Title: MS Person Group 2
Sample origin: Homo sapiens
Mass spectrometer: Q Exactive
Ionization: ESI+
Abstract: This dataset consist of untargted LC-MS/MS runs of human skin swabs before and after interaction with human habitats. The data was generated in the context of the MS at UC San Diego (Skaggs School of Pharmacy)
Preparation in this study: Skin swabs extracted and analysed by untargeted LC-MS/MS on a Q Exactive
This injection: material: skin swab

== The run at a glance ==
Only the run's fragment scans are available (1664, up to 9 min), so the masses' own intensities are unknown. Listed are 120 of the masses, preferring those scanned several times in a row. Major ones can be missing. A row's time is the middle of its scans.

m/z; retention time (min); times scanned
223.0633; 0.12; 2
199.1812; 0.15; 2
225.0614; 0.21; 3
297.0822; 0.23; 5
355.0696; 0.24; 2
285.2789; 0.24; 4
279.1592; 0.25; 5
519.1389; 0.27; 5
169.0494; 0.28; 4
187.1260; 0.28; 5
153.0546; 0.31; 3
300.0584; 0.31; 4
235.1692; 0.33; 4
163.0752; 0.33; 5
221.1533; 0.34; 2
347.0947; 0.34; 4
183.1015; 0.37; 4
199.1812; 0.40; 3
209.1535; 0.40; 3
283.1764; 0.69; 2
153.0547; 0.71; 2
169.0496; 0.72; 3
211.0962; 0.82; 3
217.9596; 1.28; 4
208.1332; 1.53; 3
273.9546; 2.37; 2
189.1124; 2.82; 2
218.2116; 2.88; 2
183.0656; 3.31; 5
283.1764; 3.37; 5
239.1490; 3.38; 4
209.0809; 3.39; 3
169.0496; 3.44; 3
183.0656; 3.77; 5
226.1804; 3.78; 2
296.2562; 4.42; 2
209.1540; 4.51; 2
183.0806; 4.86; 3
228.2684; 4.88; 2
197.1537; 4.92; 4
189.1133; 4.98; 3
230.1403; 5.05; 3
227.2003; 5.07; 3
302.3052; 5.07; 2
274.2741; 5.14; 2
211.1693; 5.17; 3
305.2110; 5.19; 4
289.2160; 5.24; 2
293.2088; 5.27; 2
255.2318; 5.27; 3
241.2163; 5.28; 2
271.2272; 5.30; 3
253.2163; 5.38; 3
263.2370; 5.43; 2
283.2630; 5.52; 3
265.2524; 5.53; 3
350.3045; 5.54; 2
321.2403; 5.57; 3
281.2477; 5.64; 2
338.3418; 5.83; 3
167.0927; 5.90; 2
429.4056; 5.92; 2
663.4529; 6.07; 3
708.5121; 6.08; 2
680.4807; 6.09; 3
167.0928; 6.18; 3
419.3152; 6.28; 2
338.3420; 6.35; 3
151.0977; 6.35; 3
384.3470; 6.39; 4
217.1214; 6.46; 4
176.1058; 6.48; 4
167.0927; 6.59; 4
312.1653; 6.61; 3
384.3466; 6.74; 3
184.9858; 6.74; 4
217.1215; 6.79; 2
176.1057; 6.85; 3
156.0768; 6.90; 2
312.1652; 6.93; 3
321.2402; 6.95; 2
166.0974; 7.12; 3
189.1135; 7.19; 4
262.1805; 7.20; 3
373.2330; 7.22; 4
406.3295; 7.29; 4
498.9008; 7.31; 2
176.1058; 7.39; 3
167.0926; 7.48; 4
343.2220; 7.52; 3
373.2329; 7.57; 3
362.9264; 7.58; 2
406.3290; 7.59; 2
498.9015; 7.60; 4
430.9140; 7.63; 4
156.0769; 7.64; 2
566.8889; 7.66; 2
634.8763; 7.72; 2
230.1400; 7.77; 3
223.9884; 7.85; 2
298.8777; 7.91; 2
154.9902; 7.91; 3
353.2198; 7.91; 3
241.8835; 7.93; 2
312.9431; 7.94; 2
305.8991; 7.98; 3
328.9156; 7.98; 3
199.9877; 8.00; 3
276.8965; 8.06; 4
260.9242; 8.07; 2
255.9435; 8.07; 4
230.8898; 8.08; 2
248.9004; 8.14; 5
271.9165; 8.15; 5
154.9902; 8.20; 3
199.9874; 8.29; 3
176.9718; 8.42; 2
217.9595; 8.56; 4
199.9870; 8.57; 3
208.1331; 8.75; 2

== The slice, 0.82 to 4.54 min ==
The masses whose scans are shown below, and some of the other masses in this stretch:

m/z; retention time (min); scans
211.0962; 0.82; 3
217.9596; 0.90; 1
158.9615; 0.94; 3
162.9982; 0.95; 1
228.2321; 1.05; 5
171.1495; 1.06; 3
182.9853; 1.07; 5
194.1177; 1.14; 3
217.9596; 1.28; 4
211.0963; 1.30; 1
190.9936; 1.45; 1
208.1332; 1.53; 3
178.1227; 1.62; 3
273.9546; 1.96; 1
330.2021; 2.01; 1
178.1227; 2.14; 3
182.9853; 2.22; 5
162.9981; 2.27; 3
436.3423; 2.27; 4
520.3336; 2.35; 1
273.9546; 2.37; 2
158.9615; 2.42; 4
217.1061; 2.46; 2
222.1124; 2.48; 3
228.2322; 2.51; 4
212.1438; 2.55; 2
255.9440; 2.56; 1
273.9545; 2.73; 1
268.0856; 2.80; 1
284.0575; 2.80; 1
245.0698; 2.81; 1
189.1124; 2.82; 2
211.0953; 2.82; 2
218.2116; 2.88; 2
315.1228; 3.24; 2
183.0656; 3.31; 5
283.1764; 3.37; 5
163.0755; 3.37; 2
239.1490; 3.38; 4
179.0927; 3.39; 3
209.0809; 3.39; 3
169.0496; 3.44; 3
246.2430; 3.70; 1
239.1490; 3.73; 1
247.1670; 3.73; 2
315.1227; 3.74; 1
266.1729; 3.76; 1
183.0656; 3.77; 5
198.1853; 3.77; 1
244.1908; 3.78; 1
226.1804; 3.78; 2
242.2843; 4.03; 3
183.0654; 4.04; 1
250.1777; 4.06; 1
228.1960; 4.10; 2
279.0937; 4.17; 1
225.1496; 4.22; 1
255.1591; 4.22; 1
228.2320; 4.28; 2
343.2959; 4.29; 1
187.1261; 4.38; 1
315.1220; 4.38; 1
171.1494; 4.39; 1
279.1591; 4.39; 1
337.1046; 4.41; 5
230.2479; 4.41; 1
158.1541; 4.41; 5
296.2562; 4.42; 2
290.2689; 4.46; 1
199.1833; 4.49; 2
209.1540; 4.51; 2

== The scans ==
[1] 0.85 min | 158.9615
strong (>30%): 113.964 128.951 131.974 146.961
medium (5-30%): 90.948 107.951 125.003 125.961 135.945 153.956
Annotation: Likely salt cluster ion. Confidence 0.80.

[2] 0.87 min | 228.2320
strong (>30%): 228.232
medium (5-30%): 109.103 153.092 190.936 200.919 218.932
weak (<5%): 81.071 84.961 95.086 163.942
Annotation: Ion formula probably C14H30NO+. This scan alone may not settle the call.

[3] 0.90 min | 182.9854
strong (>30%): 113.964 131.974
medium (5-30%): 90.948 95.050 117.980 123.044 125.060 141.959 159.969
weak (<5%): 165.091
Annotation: Likely inorganic or metal-containing ion. This scan alone may not settle the call. Confidence 0.78.

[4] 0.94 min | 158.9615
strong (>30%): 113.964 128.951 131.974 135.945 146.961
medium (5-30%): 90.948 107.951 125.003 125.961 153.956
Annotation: Likely salt cluster ion. Confidence 0.80.

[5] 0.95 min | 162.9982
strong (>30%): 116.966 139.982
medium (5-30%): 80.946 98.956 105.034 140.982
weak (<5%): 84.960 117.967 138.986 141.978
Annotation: Likely inorganic or metal-containing ion. Confidence 0.80.

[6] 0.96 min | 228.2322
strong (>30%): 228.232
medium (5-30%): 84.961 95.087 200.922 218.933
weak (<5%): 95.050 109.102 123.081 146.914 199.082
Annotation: Ion formula probably C14H30NO+. The call may need more than this one scan.

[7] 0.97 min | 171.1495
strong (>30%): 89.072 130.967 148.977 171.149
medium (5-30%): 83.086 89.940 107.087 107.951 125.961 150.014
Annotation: Ion formula probably C9H19N2O+. Much of the strong signal is not assigned to this ion.

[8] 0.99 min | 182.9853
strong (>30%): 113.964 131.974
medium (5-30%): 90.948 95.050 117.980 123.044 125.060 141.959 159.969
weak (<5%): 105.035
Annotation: Likely inorganic or metal-containing ion. This scan alone may not settle the call. Confidence 0.78.

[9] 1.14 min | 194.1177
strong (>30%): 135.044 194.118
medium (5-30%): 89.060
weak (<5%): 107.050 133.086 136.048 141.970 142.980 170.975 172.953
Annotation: The ion is C11H16NO2+. Confidence 0.99.
Annotated peaks:
m/z 194.118 C11H16NO2+ (precursor)
m/z 135.044 C8H7O2+ (loss of C3H9N)
m/z 107.050 C7H7O+ (loss of C4H9NO)

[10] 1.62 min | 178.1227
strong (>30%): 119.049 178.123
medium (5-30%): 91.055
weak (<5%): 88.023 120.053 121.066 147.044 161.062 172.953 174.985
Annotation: The ion is C11H16NO+. Confidence 1.00.
Annotated peaks:
m/z 178.123 C11H16NO+ (precursor)
m/z 119.049 C8H7O+ (loss of C3H9N)
m/z 91.055 C7H7+ (loss of C4H9NO)

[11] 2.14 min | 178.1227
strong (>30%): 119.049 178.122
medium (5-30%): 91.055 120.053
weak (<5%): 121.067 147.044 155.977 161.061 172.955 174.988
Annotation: The ion is C11H16NO+. Confidence 1.00.
Annotated peaks:
m/z 178.122 C11H16NO+ (precursor)
m/z 119.049 C8H7O+ (loss of C3H9N)
m/z 91.055 C7H7+ (loss of C4H9NO)

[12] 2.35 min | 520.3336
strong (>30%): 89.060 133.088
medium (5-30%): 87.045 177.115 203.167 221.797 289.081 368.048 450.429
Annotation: C22H46O12, seen as [M+NH4]+; assigned to undecaethylene glycol, OCCOCCOCCOCCOCCOCCOCCOCCOCCOCCOCCO. Confidence 0.94. Likely class: Organooxygen compounds.
Annotated peaks:
m/z 177.115 C11H15NO+•
m/z 89.060 C4H9O2+ (piece *CCOCCO)
m/z 87.045 C4H7O2+
Structure candidates for C22H46O12 [M+NH4]+, most likely first:
undecaethylene glycol, OCCOCCOCCOCCOCCOCCOCCOCCOCCOCCOCCO (0.94)
not listed (0.06)

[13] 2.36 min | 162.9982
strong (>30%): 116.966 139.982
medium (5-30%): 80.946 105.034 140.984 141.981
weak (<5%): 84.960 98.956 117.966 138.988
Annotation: Likely inorganic or metal-containing ion. Confidence 0.80.

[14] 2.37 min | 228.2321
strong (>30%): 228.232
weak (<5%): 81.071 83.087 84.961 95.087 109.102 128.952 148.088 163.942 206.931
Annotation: Ion formula probably C14H30NO+.

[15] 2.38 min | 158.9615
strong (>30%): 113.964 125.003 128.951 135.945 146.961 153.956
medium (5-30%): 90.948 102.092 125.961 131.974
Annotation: Likely salt cluster ion. Confidence 0.80.

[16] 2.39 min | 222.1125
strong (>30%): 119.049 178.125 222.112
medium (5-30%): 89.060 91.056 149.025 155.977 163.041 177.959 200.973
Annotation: Ion formula probably C12H16NO3+.

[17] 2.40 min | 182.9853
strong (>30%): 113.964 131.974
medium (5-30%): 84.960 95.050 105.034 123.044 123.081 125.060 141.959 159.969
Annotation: Likely inorganic or metal-containing ion. This scan alone may not settle the call. Confidence 0.78.

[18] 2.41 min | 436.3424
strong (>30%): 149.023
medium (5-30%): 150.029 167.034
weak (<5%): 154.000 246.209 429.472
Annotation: C26H46NO4+; most likely C26H42O4 as [M+NH4]+. No structure assigned. Confidence 0.84. Likely class: Benzene and substituted derivatives.
Annotated peaks:
m/z 167.034 C8H7O4+
m/z 149.023 C8H5O3+
Structure candidates for C26H42O4 [M+NH4]+, most likely first:
Dinonyl phthalate, CCCCCCCCCOC(=O)c1ccccc1C(=O)OCCCCCCCCC (0.10)
dinonan-2-yl benzene-1,3-dicarboxylate, CCCCCCCC(C)OC(=O)c1cccc(C(=O)OC(C)CCCCCCC)c1 (0.03)
Di(2,6-dimethyl-4-heptyl) phthalate, CC(C)CC(CC(C)C)OC(=O)c1ccccc1C(=O)OC(CC(C)C)CC(C)C (0.03)
not listed (0.84)

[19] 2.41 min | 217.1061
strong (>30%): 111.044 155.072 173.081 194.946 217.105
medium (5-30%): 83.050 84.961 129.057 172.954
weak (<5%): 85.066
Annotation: Unassigned.

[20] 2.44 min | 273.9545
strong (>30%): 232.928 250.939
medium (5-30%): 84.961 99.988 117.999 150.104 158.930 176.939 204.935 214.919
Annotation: Ion formula probably C10H3Cl2N3NaO+.

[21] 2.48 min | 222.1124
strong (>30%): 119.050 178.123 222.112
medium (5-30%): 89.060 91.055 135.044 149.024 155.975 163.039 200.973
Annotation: The ion is C12H16NO3+. Confidence 0.96.
Annotated peaks:
m/z 222.112 C12H16NO3+ (precursor)
m/z 178.123 C11H16NO+ (loss of CO2)
m/z 163.039 C9H7O3+ (loss of C3H9N)
m/z 149.024 C8H5O3+ (loss of C4H11N)
m/z 135.044 C8H7O2+ (loss of C4H9NO)
m/z 119.050 C8H7O+
m/z 91.055 C7H7+

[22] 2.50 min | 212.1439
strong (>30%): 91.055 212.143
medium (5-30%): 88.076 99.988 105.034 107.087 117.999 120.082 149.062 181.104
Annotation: The ion is C15H18N+. Confidence 0.95. Likely class: Benzene and substituted derivatives.
Annotated peaks:
m/z 212.143 C15H18N+ (precursor)
m/z 107.087 C8H11+
m/z 91.055 C7H7+

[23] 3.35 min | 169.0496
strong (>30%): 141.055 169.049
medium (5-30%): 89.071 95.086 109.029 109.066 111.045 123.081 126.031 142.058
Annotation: C8H9O4+; most likely C8H8O4 as [M+H]+. No structure assigned. Confidence 0.90.
Annotated peaks:
m/z 169.049 C8H9O4+ (precursor)
m/z 141.055 C7H9O3+ (loss of CO)
m/z 126.031 C6H6O3+•
m/z 111.045 C6H7O2+ (loss of C2H2O2)
m/z 109.029 C6H5O2+ (loss of C2H4O2)
Structure candidates for C8H8O4 [M+H]+, most likely first:
2,6-Dimethoxyquinone, COC1=CC(=O)C=C(OC)C1=O (0.10)
(4-hydroxy-3-methoxyphenyl) formate, COc1cc(OC=O)ccc1O (0.08)
not listed (0.82)

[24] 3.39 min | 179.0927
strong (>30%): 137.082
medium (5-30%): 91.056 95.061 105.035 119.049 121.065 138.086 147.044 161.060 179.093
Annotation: The ion is C8H11N4O+. This ion alone may not settle the call. Confidence 0.93.
Annotated peaks:
m/z 179.093 C8H11N4O+ (precursor)
m/z 147.044 C7H5N3O+•
m/z 137.082 C6H9N4+ (loss of C2H2O)
m/z 95.061 C5H7N2+ (loss of C3H4N2O)

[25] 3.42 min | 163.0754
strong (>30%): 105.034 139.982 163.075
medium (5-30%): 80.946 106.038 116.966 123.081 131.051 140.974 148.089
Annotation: The ion is C10H11O2+. Confidence 0.92.
Annotated peaks:
m/z 163.075 C10H11O2+ (precursor)
m/z 105.034 C7H5O+ (loss of C3H6O)
Structure candidates for C10H10O2 [M+H]+, most likely first:
Benzoylacetone, CC(=O)CC(=O)c1ccccc1 (0.10)
Allyl benzoate, C=CCOC(=O)c1ccccc1 (0.06)
not listed (0.84)

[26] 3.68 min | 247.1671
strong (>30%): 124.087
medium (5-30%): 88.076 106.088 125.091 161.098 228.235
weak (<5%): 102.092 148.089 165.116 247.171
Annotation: The ion is C12H19N6+. Confidence 0.97.
Annotated peaks:
m/z 124.087 C6H10N3+

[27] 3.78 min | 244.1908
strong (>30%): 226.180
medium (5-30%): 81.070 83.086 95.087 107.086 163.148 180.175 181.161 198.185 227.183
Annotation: C13H26NO3+; most likely C13H25NO3 as [M+H]+. No structure assigned. Confidence 0.97. Likely class: Fatty Acyls.
Annotated peaks:
m/z 226.180 C13H24NO2+ (loss of H2O)
m/z 198.185 C12H24NO+ (loss of CH2O2)
m/z 180.175 C12H22N+ (loss of CH2O2 + H2O)
m/z 163.148 C12H19+
m/z 107.086 C8H11+
m/z 83.086 C6H11+
m/z 81.070 C6H9+
Structure candidates for C13H25NO3 [M+H]+, most likely first:
13-amino-13-oxotridecanoic acid, NC(=O)CCCCCCCCCCCC(=O)O (in silico) (0.21)
not listed (0.79)

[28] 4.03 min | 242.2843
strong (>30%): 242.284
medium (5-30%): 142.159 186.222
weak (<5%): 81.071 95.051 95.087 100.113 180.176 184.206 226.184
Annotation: C16H36N, seen as [M]+; assigned to Tetrabutylammonium, CCCC[N+](CCCC)(CCCC)CCCC. Confidence 0.96.
Annotated peaks:
m/z 242.284 C16H36N+ (precursor)
m/z 186.222 C12H28N+ (loss of C4H8)
m/z 184.206 C12H26N+ (loss of C4H10)
m/z 142.159 C9H20N+
m/z 100.113 C6H14N+
Structure candidates for C16H36N [M]+, most likely first:
Tetrabutylammonium, CCCC[N+](CCCC)(CCCC)CCCC (0.96)
not listed (0.04)

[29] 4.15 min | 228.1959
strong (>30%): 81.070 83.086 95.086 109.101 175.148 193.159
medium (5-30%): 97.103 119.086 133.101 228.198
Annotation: The ion is C13H26NO2+. Confidence 1.00. Likely class: Fatty Acyls.
Annotated peaks:
m/z 228.198 C13H26NO2+ (precursor)
m/z 193.159 C13H21O+ (loss of H2O + NH3)
m/z 175.148 C13H19+ (loss of 2 H2O + NH3)
m/z 133.101 C10H13+
m/z 119.086 C9H11+
m/z 109.101 C8H13+
m/z 95.086 C7H11+
m/z 83.086 C6H11+
m/z 81.070 C6H9+

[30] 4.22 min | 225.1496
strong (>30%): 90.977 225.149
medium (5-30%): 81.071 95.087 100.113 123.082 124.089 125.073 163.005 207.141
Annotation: Ion formula probably C13H21O3+. The call may need more than this one scan.

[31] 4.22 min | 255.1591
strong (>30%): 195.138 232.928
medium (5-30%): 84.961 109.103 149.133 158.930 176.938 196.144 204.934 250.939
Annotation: The ion is C14H23O4+. This scan alone may not settle the call. Much of the strong signal is not assigned to this ion.

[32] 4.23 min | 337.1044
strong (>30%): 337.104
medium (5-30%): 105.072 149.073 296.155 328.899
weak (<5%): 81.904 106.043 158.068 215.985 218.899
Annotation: The ion is C18H18NaO5+. This ion alone may not settle the call.

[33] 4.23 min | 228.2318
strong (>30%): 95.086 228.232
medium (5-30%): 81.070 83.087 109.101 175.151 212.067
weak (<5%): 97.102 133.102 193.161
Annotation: Ion formula probably C14H30NO+. Confidence 0.68.
Annotated peaks:
m/z 228.232 C14H30NO+ (precursor)
m/z 109.101 C8H13+
m/z 97.102 C7H13+
m/z 95.086 C7H11+
m/z 81.070 C6H9+

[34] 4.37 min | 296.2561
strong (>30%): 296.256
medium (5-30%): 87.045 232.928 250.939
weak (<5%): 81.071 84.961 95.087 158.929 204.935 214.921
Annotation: Likely inorganic or metal-containing ion. This scan alone may not settle the call. Confidence 0.78.

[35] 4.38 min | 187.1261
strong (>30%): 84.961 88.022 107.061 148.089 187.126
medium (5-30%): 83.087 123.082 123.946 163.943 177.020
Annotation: Ion formula probably C9H19N2S+.

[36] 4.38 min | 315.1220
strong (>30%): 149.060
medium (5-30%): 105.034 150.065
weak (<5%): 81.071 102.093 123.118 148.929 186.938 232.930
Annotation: [M+H]+ of C18H18O5; probably Diethylene glycol dibenzoate, O=C(OCCOCCOC(=O)c1ccccc1)c1ccccc1 or a near isomer. Confidence 0.89.
Annotated peaks:
m/z 149.060 C9H9O2+
m/z 105.034 C7H5O+
Structure candidates for C18H18O5 [M+H]+, most likely first:
Diethylene glycol dibenzoate, O=C(OCCOCCOC(=O)c1ccccc1)c1ccccc1 (0.42)
not listed (0.58)

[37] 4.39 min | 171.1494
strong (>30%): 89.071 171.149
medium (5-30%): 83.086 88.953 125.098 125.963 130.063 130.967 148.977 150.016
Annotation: C9H19N2O+; most likely C9H18N2O as [M+H]+. No structure assigned. Confidence 0.90.
Annotated peaks:
m/z 171.149 C9H19N2O+ (precursor)
m/z 89.071 C3H9N2O+ (loss of C6H10)
m/z 83.086 C6H11+ (loss of C3H8N2O)
Structure candidates for C9H18N2O [M+H]+, most likely first:
1-Cyclohexyl-3-ethylurea, CCNC(=O)NC1CCCCC1 (0.13)
not listed (0.87)

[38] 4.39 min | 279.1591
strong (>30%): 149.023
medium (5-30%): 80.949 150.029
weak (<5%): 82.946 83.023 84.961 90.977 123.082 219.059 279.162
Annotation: Ion formula probably C16H23O4+. The call may need more than this one scan. Confidence 0.62.
Annotated peaks:
m/z 279.162 C16H23O4+ (precursor)
m/z 149.023 C8H5O3+
Structure candidates for C16H22O4 [M+H]+, most likely first:
Dibutyl phthalate, CCCCOC(=O)c1ccccc1C(=O)OCCCC (0.16)
Octyl hydrogen phthalate, CCCCCCCCOC(=O)c1ccccc1C(=O)O (0.03)
Diisobutyl phthalate, CC(C)COC(=O)c1ccccc1C(=O)OCC(C)C (0.03)
not listed (0.78)

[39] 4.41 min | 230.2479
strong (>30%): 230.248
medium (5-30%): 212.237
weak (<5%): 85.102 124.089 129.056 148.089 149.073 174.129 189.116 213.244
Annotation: The ion is C14H32NO+.

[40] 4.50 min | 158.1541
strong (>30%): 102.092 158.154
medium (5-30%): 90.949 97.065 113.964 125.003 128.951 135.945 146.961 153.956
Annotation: Ion formula probably C9H20NO+.

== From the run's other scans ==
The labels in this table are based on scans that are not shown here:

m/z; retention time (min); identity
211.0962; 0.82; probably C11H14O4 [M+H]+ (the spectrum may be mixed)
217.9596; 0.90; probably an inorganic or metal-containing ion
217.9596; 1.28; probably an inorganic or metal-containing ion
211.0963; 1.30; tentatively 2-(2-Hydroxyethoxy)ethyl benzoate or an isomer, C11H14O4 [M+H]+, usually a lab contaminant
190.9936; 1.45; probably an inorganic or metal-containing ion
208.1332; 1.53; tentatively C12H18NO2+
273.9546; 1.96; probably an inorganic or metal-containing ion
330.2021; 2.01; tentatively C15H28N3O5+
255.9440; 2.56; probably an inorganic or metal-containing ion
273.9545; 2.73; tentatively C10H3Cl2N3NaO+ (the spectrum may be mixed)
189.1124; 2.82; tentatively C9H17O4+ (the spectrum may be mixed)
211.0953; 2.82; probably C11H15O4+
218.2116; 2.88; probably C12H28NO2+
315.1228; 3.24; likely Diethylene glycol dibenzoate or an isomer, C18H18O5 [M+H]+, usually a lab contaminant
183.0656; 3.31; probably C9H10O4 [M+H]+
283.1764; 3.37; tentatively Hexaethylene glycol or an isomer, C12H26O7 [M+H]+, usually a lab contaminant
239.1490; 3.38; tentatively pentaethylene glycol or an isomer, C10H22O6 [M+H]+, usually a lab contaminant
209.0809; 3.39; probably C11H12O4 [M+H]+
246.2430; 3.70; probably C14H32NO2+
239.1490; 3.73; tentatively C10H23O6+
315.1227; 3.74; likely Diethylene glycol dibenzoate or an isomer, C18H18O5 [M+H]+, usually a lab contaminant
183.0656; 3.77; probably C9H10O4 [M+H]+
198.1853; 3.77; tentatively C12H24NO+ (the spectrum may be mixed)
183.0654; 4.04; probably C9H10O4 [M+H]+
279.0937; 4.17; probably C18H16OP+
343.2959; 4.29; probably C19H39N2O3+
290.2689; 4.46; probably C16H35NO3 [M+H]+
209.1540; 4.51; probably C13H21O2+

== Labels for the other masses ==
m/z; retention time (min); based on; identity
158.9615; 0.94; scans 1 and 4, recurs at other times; probably a salt cluster ion (perhaps background, or a peak's tail)
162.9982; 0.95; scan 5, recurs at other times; probably an inorganic or metal-containing ion (perhaps background, or a peak's tail)
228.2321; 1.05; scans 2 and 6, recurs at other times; tentatively C14H30NO+ (perhaps background, or a peak's tail)
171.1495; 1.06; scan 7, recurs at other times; tentatively C9H19N2O+ (the spectrum may be mixed) (perhaps background, or a peak's tail)
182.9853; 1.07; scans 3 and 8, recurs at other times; probably an inorganic or metal-containing ion (perhaps background, or a peak's tail)
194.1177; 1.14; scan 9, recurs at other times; C11H16NO2+ (perhaps background, or a peak's tail)
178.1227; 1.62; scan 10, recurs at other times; C11H16NO+ (perhaps background, or a peak's tail)
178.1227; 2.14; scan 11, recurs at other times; C11H16NO+ (perhaps background, or a peak's tail)
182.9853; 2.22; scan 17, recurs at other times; probably an inorganic or metal-containing ion (perhaps background, or a peak's tail)
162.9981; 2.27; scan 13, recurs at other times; probably an inorganic or metal-containing ion (perhaps background, or a peak's tail)
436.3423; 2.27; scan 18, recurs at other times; probably C26H42O4 [M+NH4]+ (perhaps background, or a peak's tail)
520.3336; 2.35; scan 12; undecaethylene glycol, C22H46O12 [M+NH4]+, usually a lab contaminant
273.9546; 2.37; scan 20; tentatively C10H3Cl2N3NaO+
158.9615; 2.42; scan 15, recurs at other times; probably a salt cluster ion (perhaps background, or a peak's tail)
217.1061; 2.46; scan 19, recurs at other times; unlabelled (perhaps background, or a peak's tail)
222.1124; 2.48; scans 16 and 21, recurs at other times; tentatively C12H16NO3+ (perhaps background, or a peak's tail)
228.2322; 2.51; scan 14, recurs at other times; tentatively C14H30NO+ (perhaps background, or a peak's tail)
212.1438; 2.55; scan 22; C15H18N+
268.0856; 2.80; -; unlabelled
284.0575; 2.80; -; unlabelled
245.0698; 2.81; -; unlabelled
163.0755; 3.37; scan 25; C10H11O2+
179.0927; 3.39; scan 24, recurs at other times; probably C8H11N4O+ (perhaps background, or a peak's tail)
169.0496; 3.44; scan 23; probably C8H8O4 [M+H]+
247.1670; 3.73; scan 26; C12H19N6+
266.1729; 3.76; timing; probably [M+Na]+ of the molecule that gives 244.1908 (C13H25NO3)
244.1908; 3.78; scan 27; probably C13H25NO3 [M+H]+
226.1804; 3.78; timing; probably [M+H-H2O]+ of the molecule that gives 244.1908 (C13H25NO3)
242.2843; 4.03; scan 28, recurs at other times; Tetrabutylammonium, C16H36N [M]+, usually a lab contaminant (perhaps background, or a peak's tail)
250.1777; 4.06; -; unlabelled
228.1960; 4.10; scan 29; C13H26NO2+
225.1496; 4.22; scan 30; tentatively C13H21O3+
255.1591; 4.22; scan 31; probably C14H23O4+ (the spectrum may be mixed)
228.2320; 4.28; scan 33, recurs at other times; tentatively C14H30NO+ (perhaps background, or a peak's tail)
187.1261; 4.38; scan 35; tentatively C9H19N2S+
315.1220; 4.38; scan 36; likely Diethylene glycol dibenzoate or an isomer, C18H18O5 [M+H]+, usually a lab contaminant
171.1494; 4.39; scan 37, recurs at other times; probably C9H18N2O [M+H]+ (perhaps background, or a peak's tail)
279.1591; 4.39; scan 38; tentatively C16H23O4+
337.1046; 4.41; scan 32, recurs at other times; probably C18H18NaO5+ (perhaps background, or a peak's tail)
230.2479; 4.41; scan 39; probably C14H32NO+
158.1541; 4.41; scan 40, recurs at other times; tentatively C9H20NO+ (perhaps background, or a peak's tail)
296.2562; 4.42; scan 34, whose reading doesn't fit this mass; unlabelled
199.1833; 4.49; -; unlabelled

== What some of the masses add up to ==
- At 3.78 min, 3 masses probably come from one molecule, C13H25NO3: 244.1908 [M+H]+, 266.1729 [M+Na]+ and 226.1804 [M+H-H2O]+.